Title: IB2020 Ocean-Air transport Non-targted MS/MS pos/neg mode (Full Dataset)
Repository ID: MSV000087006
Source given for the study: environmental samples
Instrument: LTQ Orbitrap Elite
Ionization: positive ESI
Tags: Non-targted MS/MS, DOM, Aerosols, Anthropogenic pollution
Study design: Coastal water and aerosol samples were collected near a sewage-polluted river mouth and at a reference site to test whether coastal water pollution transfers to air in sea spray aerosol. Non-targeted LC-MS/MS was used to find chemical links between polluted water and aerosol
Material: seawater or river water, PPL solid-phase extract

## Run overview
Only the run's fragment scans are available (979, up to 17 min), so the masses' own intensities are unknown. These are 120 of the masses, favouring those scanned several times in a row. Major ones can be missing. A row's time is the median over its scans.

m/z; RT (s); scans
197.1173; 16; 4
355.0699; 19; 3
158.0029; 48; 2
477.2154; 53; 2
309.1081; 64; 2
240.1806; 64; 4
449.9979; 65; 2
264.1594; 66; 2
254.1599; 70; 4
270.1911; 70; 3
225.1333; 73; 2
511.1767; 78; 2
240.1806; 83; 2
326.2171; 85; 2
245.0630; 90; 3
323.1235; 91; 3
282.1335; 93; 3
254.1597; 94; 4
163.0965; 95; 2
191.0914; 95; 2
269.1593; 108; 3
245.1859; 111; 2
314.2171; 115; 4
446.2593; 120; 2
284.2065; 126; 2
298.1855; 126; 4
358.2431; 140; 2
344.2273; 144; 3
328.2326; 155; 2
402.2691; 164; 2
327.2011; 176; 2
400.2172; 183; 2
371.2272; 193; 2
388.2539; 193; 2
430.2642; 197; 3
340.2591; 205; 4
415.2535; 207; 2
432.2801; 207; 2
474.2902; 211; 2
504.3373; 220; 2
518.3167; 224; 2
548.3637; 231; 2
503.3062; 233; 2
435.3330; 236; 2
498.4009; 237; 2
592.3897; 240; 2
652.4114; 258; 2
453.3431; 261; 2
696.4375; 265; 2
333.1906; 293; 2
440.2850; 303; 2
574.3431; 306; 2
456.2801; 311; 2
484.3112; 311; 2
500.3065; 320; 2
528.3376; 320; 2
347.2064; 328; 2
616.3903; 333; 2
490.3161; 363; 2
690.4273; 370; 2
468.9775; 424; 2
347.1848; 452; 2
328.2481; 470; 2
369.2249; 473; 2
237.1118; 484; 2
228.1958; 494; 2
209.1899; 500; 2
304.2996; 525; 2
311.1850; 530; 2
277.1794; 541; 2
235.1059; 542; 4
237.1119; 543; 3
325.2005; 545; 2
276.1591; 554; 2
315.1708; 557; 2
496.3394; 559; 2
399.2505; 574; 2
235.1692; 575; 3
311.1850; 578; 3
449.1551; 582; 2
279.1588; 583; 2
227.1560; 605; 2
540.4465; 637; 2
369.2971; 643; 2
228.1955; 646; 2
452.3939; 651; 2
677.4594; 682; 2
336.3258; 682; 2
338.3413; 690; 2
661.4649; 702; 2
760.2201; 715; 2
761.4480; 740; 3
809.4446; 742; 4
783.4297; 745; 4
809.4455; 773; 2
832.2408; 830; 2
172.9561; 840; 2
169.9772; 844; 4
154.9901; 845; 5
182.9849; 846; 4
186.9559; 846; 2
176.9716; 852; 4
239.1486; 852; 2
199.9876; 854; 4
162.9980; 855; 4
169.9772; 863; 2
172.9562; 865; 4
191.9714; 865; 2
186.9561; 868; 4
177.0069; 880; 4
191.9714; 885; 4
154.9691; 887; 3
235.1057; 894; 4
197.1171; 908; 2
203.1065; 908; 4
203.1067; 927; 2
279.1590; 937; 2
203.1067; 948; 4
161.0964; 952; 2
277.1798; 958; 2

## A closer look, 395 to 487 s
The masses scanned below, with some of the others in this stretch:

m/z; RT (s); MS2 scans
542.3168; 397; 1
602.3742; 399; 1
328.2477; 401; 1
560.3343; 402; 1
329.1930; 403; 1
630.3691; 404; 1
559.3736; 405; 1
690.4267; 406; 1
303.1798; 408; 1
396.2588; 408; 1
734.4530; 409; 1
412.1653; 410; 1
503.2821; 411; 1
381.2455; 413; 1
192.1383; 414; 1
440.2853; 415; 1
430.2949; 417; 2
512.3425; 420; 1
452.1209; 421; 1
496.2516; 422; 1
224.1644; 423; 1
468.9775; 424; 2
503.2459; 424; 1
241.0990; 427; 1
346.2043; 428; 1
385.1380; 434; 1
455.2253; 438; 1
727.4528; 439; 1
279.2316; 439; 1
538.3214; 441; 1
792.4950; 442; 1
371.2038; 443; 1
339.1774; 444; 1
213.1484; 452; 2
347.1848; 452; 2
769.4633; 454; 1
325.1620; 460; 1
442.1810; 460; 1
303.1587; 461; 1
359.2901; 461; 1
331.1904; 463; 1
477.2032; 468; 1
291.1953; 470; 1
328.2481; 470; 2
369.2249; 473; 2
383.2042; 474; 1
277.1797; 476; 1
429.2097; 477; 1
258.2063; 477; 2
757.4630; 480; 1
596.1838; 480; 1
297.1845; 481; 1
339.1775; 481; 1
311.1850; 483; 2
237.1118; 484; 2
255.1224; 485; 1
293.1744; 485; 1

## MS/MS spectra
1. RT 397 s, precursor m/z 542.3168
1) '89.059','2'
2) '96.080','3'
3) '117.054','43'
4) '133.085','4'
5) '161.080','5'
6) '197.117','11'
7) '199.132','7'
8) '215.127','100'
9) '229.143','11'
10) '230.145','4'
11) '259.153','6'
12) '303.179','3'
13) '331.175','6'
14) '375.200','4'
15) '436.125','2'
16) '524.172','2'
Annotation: C24H48NO12+; most likely C24H44O12 as [M+NH4]+. No structure assigned.
Peak assignments:
  117.054: C5H9O3+
  161.080: C7H13O4+
  197.117: C11H17O3+
  199.132: C11H19O3+
  215.127: C11H19O4+
  229.143: C12H21O4+
  259.153: C13H23O5+

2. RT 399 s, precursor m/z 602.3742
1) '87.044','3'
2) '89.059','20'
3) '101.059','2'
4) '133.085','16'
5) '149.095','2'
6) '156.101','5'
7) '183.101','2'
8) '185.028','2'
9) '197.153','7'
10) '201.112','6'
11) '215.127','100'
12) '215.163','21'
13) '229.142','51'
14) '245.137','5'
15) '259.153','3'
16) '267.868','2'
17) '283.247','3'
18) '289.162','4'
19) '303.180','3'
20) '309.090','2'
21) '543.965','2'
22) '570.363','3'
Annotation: C27H56NO13+; most likely C27H52O13 as [M+NH4]+. No structure assigned.
Peak assignments:
  89.059: C4H9O2+
  133.085: C6H13O3+
  156.101: C8H14NO2+
  197.153: C12H21O2+
  201.112: C10H17O4+
  215.127: C11H19O4+
  215.163: C12H23O3+
  229.142: C12H21O4+
  245.137: C12H21O5+
Chance of each structure for C27H52O13 [M+NH4]+:
  O=C(O)CCCCCCCC(=O)OCCOCCOCCOCCOCCOCCOCCOCCOCCO (in silico): 0.14
  COC(=O)CCCCCCC(=O)OCCOCCOCCOCCOCCOCCOCCOCCOCCO (in silico): 0.03
  something else: 0.83

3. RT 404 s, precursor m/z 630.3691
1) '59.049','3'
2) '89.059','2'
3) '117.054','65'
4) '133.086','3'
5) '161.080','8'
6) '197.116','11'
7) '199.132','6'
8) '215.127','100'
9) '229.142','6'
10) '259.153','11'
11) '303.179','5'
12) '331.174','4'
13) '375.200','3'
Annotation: C28H56NO14+; most likely C28H52O14 as [M+NH4]+. No structure assigned.
Peak assignments:
  117.054: C5H9O3+
  161.080: C7H13O4+
  197.116: C11H17O3+
  199.132: C11H19O3+
  215.127: C11H19O4+
  229.142: C12H21O4+
  259.153: C13H23O5+
  303.179: C15H27O6+
  331.174: C16H27O7+
Chance of each structure for C28H52O14 [M+NH4]+:
  COC(=O)COCCOCCOCCOCCOCCOCCOCCOCCOC(=O)CCCCCCCC(=O)O (in silico): 0.13
  something else: 0.87

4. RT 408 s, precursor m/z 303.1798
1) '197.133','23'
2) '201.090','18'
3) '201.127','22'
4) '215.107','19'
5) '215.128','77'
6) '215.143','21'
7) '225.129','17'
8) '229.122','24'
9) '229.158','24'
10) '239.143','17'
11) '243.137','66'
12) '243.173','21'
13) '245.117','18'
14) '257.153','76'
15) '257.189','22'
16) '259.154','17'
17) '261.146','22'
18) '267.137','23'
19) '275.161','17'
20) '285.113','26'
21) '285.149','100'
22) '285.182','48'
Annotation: The ion is C15H27O6+. This scan alone may not settle the call.

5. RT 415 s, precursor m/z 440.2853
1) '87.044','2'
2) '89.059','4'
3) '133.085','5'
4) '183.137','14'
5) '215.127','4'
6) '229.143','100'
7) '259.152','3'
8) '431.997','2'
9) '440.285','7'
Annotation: C20H42NO9+; most likely C20H38O9 as [M+NH4]+. No structure assigned.
Peak assignments:
  133.085: C6H13O3+
  183.137: C11H19O2+
  229.143: C12H21O4+
  440.285: precursor
Chance of each structure for C20H38O9 [M+NH4]+:
  O=C(O)CCCCCCCCC(=O)OCCOCCOCCOCCOCCO: 0.48
  something else: 0.52

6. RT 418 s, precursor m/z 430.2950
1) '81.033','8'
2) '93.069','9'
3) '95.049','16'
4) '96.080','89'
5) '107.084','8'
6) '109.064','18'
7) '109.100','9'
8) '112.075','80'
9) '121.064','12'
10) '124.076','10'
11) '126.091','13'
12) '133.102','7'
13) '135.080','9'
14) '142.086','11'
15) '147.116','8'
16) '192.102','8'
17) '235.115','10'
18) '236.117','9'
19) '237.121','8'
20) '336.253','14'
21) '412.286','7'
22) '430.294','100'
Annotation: The ion is C26H40NO4+.
Peak assignments:
  81.033: C5H5O+
  93.069: C7H9+
  95.049: C6H7O+
  96.080: C6H10N+
  107.084: C8H11+
  109.064: C7H9O+
  109.100: C8H13+
  112.075: C6H10NO+
  121.064: C8H9O+
  124.076: C7H10NO+
  126.091: C7H12NO+
  133.102: C10H13+
  135.080: C9H11O+
  142.086: C7H12NO2+
  147.116: C11H15+
  192.102: C11H14NO2+
  430.294: precursor

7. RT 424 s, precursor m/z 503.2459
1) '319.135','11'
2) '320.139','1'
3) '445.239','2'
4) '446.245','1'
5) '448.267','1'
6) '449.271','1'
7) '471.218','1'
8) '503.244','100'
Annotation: C22H40NaO11+; most likely C22H40O11 as [M+Na]+. No structure assigned.
Peak assignments:
  319.135: C12H24NaO8+
  445.239: C20H38NaO9+
  471.218: C21H36NaO10+
  503.244: precursor

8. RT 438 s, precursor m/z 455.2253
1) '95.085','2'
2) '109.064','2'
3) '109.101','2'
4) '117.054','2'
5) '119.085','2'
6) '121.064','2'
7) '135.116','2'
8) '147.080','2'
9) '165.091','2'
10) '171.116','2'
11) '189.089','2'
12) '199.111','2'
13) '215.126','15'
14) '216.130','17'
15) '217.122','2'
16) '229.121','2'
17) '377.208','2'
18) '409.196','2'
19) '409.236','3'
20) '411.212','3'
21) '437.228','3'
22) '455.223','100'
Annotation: Tentative composition C21H36NaO9+. This spectrum alone may not be enough to confirm it.
Peak assignments:
  95.085: C7H11+
  109.064: C7H9O+
  109.101: C8H13+
  117.054: C5H9O3+
  119.085: C9H11+
  121.064: C8H9O+
  135.116: C10H15+
  147.080: C10H11O+
  165.091: C10H13O2+
  171.116: C13H15+
  189.089: C12H13O2+
  199.111: C14H15O+
  215.126: C11H19O4+
  229.121: C15H17O2+
  455.223: precursor

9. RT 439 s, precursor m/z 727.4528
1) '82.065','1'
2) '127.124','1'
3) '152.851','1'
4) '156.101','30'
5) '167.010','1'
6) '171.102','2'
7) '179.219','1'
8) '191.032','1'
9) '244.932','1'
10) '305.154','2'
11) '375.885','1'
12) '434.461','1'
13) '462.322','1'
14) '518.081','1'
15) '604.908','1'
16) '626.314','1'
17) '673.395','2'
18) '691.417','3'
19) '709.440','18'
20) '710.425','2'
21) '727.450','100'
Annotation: C41H63N2O9+; most likely C41H62N2O9 as [M+H]+. No structure assigned. This scan alone may not settle the call.
Peak assignments:
  156.101: C8H14NO2+
  171.102: C9H15O3+
  709.440: C41H61N2O8+
  727.450: precursor

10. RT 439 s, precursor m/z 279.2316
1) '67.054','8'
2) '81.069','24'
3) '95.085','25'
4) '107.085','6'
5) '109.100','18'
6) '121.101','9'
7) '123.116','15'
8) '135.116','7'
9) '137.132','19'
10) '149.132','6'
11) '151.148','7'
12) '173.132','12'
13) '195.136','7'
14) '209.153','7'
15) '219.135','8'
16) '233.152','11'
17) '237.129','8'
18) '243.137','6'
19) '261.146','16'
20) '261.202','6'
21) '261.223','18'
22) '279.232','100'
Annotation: The ion is C18H31O2+. Likely class: Fatty Acyls.
Peak assignments:
  67.054: C5H7+
  81.069: C6H9+
  95.085: C7H11+
  107.085: C8H11+
  109.100: C8H13+
  121.101: C9H13+
  123.116: C9H15+
  135.116: C10H15+
  137.132: C10H17+
  149.132: C11H17+
  151.148: C11H19+
  195.136: C12H19O2+
  209.153: C13H21O2+
  279.232: precursor

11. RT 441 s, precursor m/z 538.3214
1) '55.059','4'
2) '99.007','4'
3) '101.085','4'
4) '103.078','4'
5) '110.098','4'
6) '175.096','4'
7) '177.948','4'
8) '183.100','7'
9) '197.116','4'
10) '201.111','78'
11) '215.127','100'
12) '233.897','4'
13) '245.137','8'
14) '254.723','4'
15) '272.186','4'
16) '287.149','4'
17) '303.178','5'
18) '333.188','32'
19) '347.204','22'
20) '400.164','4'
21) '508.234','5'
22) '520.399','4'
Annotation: C25H48NO11+; most likely C25H44O11 as [M+NH4]+. No structure assigned.
Peak assignments:
  99.007: C4H3O3+
  175.096: C8H15O4+
  183.100: C10H15O3+
  197.116: C11H17O3+
  201.111: C10H17O4+
  215.127: C11H19O4+
  245.137: C12H21O5+
  303.178: C15H27O6+
  333.188: C16H29O7+
  347.204: C17H31O7+
Chance of each structure for C25H44O11 [M+NH4]+:
  O=C(O)CCCCCCCC(=O)OCCOCCOCCOCCOC(=O)CCCCCCC(=O)O (in silico): 0.15
  something else: 0.85

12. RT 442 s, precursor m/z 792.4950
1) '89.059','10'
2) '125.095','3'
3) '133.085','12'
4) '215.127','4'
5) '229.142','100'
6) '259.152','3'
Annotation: C36H74NO17+; most likely C36H70O17 as [M+NH4]+. No structure assigned.
Peak assignments:
  89.059: C4H9O2+
  133.085: C6H13O3+
  215.127: C11H19O4+
  229.142: C12H21O4+
Chance of each structure for C36H70O17 [M+NH4]+:
  COC(=O)CCCCCCCC(=O)OCCOCCOCCOCCOCCOCCOCCOCCOCCOCCOCCOCCOCCO (in silico): 0.13
  O=C(O)CCCCCCCCC(=O)OCCOCCOCCOCCOCCOCCOCCOCCOCCOCCOCCOCCOCCO (in silico): 0.03
  something else: 0.84

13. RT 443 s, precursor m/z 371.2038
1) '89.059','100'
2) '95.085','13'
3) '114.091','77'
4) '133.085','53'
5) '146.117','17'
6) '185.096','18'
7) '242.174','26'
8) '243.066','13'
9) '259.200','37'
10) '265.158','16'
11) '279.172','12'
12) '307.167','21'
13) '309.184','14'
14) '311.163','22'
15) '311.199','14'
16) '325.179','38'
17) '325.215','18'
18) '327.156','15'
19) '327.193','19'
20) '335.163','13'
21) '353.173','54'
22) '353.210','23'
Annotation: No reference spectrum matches. No formula scored well. Low-mass fragments fit 146.117 C7H16NO2+, 133.085 C6H13O3+, 114.091 C6H12NO+, 95.085 C7H11+, 89.059 C4H9O2+.

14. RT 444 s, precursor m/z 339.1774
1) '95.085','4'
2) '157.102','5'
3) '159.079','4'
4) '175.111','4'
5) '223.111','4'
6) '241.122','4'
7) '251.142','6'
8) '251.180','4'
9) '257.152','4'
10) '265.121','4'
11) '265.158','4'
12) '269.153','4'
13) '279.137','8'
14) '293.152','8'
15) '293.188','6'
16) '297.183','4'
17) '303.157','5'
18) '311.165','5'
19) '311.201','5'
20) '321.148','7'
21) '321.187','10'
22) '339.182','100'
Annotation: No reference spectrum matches. No formula scored well. Low-mass fragments fit 95.085 C7H11+.

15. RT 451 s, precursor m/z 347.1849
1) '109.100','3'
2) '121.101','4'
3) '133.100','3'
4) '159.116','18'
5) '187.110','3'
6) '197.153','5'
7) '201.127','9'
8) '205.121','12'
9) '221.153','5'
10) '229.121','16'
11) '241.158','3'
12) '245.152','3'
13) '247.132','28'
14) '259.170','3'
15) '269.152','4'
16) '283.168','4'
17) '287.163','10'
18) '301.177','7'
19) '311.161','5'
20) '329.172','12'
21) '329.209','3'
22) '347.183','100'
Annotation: The ion is C20H27O5+.
Peak assignments:
  109.100: C8H13+
  121.101: C9H13+
  133.100: C10H13+
  159.116: C12H15+
  187.110: C13H15O+
  197.153: C12H21O2+
  201.127: C14H17O+
  205.121: C13H17O2+
  221.153: C14H21O2+
  229.121: C15H17O2+
  241.158: C17H21O+
  245.152: C16H21O2+
  247.132: C15H19O3+
  269.152: C18H21O2+
  283.168: C19H23O2+
  287.163: C18H23O3+
  301.177: C19H25O3+
  329.172: C20H25O4+
  347.183: precursor

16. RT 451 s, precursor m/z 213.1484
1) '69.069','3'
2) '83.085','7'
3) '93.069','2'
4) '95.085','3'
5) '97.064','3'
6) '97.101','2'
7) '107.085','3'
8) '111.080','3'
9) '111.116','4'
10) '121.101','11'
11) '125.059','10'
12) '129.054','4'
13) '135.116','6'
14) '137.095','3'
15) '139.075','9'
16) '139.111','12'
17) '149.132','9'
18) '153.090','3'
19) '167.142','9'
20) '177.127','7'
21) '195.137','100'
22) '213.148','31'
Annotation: C12H21O3+; most likely C12H20O3 as [M+H]+. No structure assigned.
Peak assignments:
  83.085: C6H11+
  121.101: C9H13+
  125.059: C7H9O2+
  129.054: C6H9O3+
  135.116: C10H15+
  139.075: C8H11O2+
  139.111: C9H15O+
  149.132: C11H17+
  167.142: C11H19O+
  177.127: C12H17O+
  195.137: C12H19O2+
  213.148: precursor

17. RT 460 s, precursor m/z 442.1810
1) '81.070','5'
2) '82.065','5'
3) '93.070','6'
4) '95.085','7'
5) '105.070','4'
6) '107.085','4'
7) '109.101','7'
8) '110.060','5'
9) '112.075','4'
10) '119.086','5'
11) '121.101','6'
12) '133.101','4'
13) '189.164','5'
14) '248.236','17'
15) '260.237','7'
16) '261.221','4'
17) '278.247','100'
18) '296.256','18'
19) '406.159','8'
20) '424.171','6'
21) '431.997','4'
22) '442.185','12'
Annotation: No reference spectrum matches. Tentative formulas, best first: C21H33NO5PS+, score 0.13. Low-mass fragments fit 121.101 C9H13+, 109.101 C8H13+, 95.085 C7H11+, 93.070 C7H9+, 82.065 C5H8N+.

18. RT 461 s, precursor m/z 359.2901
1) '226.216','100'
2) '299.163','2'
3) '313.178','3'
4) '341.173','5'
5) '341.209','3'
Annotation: C19H39N2O4+; most likely C19H38N2O4 as [M+H]+. No structure assigned.
Peak assignments:
  226.216: C14H28NO+
Chance of each structure for C19H38N2O4 [M+H]+:
  CCCCCCCCCCCC(=O)NCCN(CCO)CCC(=O)O: 0.19
  CCCCCCCCCCCC(=O)NCCN(CCO)C(C)C(=O)O: 0.06
  something else: 0.75

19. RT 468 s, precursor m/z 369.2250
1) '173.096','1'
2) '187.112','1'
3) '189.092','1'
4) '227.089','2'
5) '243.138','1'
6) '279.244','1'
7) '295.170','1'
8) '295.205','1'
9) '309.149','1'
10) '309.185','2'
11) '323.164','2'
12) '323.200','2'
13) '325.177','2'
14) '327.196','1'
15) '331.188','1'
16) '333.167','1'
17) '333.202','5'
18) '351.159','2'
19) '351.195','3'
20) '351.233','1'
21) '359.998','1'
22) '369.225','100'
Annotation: Tentative composition C18H34NaO6+. This scan alone may not settle the call.

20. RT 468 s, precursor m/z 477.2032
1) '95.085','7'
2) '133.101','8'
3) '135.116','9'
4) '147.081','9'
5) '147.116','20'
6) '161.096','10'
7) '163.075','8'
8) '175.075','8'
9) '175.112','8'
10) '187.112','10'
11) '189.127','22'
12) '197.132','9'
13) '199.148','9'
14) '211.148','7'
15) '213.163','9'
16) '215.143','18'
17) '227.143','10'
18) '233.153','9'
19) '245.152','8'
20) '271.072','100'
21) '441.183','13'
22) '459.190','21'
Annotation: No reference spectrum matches. No formula scored well. Mass differences fit H2O to 459.190. Low-mass fragments fit 147.116 C11H15+, 135.116 C10H15+, 133.101 C10H13+, 95.085 C7H11+.

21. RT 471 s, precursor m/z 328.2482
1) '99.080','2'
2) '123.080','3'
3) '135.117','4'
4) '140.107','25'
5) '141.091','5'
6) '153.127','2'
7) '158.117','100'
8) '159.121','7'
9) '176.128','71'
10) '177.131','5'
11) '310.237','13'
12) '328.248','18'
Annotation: [M+H]+ of C18H33NO4; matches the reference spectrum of CC(C)CC1NC(=O)CCCCCCCC(C)OC(=O)CC1O.
Peak assignments:
  123.080: C8H11O+
  135.117: C10H15+
  140.107: C8H14NO+
  158.117: C8H16NO2+
  176.128: C8H18NO3+
  310.237: C18H32NO3+
  328.248: precursor

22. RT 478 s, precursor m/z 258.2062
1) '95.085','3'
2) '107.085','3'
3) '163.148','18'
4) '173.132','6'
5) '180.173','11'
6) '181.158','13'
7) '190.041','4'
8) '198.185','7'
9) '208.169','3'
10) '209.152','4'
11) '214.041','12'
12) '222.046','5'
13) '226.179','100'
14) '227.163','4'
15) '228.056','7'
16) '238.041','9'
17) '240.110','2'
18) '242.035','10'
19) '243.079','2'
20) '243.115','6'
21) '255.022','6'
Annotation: C14H28NO3+; most likely C14H27NO3 as [M+H]+. No structure assigned.
Peak assignments:
  163.148: C12H19+
  173.132: C13H17+
  180.173: C12H22N+
  181.158: C12H21O+
  198.185: C12H24NO+
  226.179: C13H24NO2+
  227.163: C13H23O3+
Chance of each structure for C14H27NO3 [M+H]+:
  COC(=O)CCCCCCCCCCCC(N)=O (in silico): 0.08
  14-amino-14-oxotetradecanoic acid, NC(=O)CCCCCCCCCCCCC(=O)O (in silico): 0.03
  something else: 0.89

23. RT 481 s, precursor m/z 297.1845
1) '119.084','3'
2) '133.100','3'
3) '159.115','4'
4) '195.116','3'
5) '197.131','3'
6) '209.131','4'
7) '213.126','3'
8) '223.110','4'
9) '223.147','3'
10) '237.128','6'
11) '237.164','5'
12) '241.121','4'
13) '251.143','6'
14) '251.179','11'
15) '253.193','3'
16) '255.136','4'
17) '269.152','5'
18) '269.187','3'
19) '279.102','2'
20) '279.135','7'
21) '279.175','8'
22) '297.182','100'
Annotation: The ion is C20H25O2+.
Peak assignments:
  119.084: C9H11+
  133.100: C10H13+
  159.115: C12H15+
  195.116: C15H15+
  197.131: C15H17+
  209.131: C16H17+
  213.126: C15H17O+
  223.110: C16H15O+
  223.147: C17H19+
  241.121: C16H17O2+
  251.143: C18H19O+
  251.179: C19H23+
  253.193: C19H25+
  255.136: C17H19O2+
  269.152: C18H21O2+
  297.182: precursor

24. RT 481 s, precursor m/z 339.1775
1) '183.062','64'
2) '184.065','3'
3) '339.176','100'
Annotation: The ion is C16H28NaO6+.
Peak assignments:
  183.062: C7H12NaO4+
  339.176: precursor

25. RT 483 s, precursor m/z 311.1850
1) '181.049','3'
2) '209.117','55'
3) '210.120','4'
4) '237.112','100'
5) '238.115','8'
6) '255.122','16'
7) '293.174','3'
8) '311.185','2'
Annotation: C17H27O5+; most likely C17H26O5 as [M+H]+. No structure assigned.
Peak assignments:
  209.117: C12H17O3+
  237.112: C13H17O4+
  255.122: C13H19O5+
  311.185: precursor

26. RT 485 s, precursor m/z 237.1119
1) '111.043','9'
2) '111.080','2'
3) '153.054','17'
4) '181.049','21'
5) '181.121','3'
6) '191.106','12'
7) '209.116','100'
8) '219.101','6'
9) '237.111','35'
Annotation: The ion is C13H17O4+.
Peak assignments:
  111.043: C6H7O2+
  153.054: C8H9O3+
  181.049: C9H9O4+
  191.106: C12H15O2+
  209.116: C12H17O3+
  219.101: C13H15O3+
  237.111: precursor

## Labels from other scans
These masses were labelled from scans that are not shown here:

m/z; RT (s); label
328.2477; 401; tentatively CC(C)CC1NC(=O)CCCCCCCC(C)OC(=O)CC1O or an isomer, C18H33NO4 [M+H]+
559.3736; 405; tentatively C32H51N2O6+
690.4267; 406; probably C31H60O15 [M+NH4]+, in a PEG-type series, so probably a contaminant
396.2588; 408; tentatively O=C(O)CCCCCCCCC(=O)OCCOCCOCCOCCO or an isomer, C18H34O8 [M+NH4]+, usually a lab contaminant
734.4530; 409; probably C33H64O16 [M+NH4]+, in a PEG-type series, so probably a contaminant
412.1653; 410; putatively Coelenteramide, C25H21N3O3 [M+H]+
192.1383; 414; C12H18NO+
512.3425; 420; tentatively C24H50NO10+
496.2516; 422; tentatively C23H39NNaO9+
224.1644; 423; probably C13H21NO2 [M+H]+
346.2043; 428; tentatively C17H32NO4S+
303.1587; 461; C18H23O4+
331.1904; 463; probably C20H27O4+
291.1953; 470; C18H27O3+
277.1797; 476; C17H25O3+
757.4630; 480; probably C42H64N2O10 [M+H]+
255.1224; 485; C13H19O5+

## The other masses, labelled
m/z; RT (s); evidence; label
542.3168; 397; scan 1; probably C24H44O12 [M+NH4]+
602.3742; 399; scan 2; probably C27H52O13 [M+NH4]+, in a PEG-type series, so probably a contaminant
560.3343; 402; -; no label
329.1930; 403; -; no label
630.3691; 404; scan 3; probably C28H52O14 [M+NH4]+
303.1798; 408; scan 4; probably C15H27O6+
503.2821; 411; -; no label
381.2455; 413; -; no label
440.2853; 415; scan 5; probably C20H38O9 [M+NH4]+
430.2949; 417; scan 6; C26H40NO4+
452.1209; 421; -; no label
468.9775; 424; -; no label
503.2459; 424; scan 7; probably C22H40O11 [M+Na]+
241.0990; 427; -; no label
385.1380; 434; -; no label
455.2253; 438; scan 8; tentatively C21H36NaO9+
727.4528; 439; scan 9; probably C41H62N2O9 [M+H]+
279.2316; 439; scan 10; C18H31O2+
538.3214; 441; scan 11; probably C25H44O11 [M+NH4]+
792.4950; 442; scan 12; probably C36H70O17 [M+NH4]+
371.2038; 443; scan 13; no label
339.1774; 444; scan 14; no label
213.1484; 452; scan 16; probably C12H20O3 [M+H]+
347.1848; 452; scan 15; C20H27O5+
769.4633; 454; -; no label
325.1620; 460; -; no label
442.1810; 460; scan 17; no label
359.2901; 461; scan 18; probably C19H38N2O4 [M+H]+
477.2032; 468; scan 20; no label
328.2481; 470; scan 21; putatively CC(C)CC1NC(=O)CCCCCCCC(C)OC(=O)CC1O, C18H33NO4 [M+H]+
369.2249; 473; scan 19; tentatively C18H34NaO6+
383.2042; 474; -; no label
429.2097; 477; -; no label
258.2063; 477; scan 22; probably C14H27NO3 [M+H]+
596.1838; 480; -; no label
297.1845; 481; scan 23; C20H25O2+
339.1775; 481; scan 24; C16H28NaO6+
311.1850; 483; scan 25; probably C17H26O5 [M+H]+
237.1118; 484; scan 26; C13H17O4+
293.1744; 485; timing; probably [M+H-H2O]+ of the molecule that gives 311.1850 (C17H26O5)

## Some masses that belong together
- At 483 s, 2 masses probably come from one molecule, C17H26O5: 311.1850 [M+H]+ and 293.1744 [M+H-H2O]+.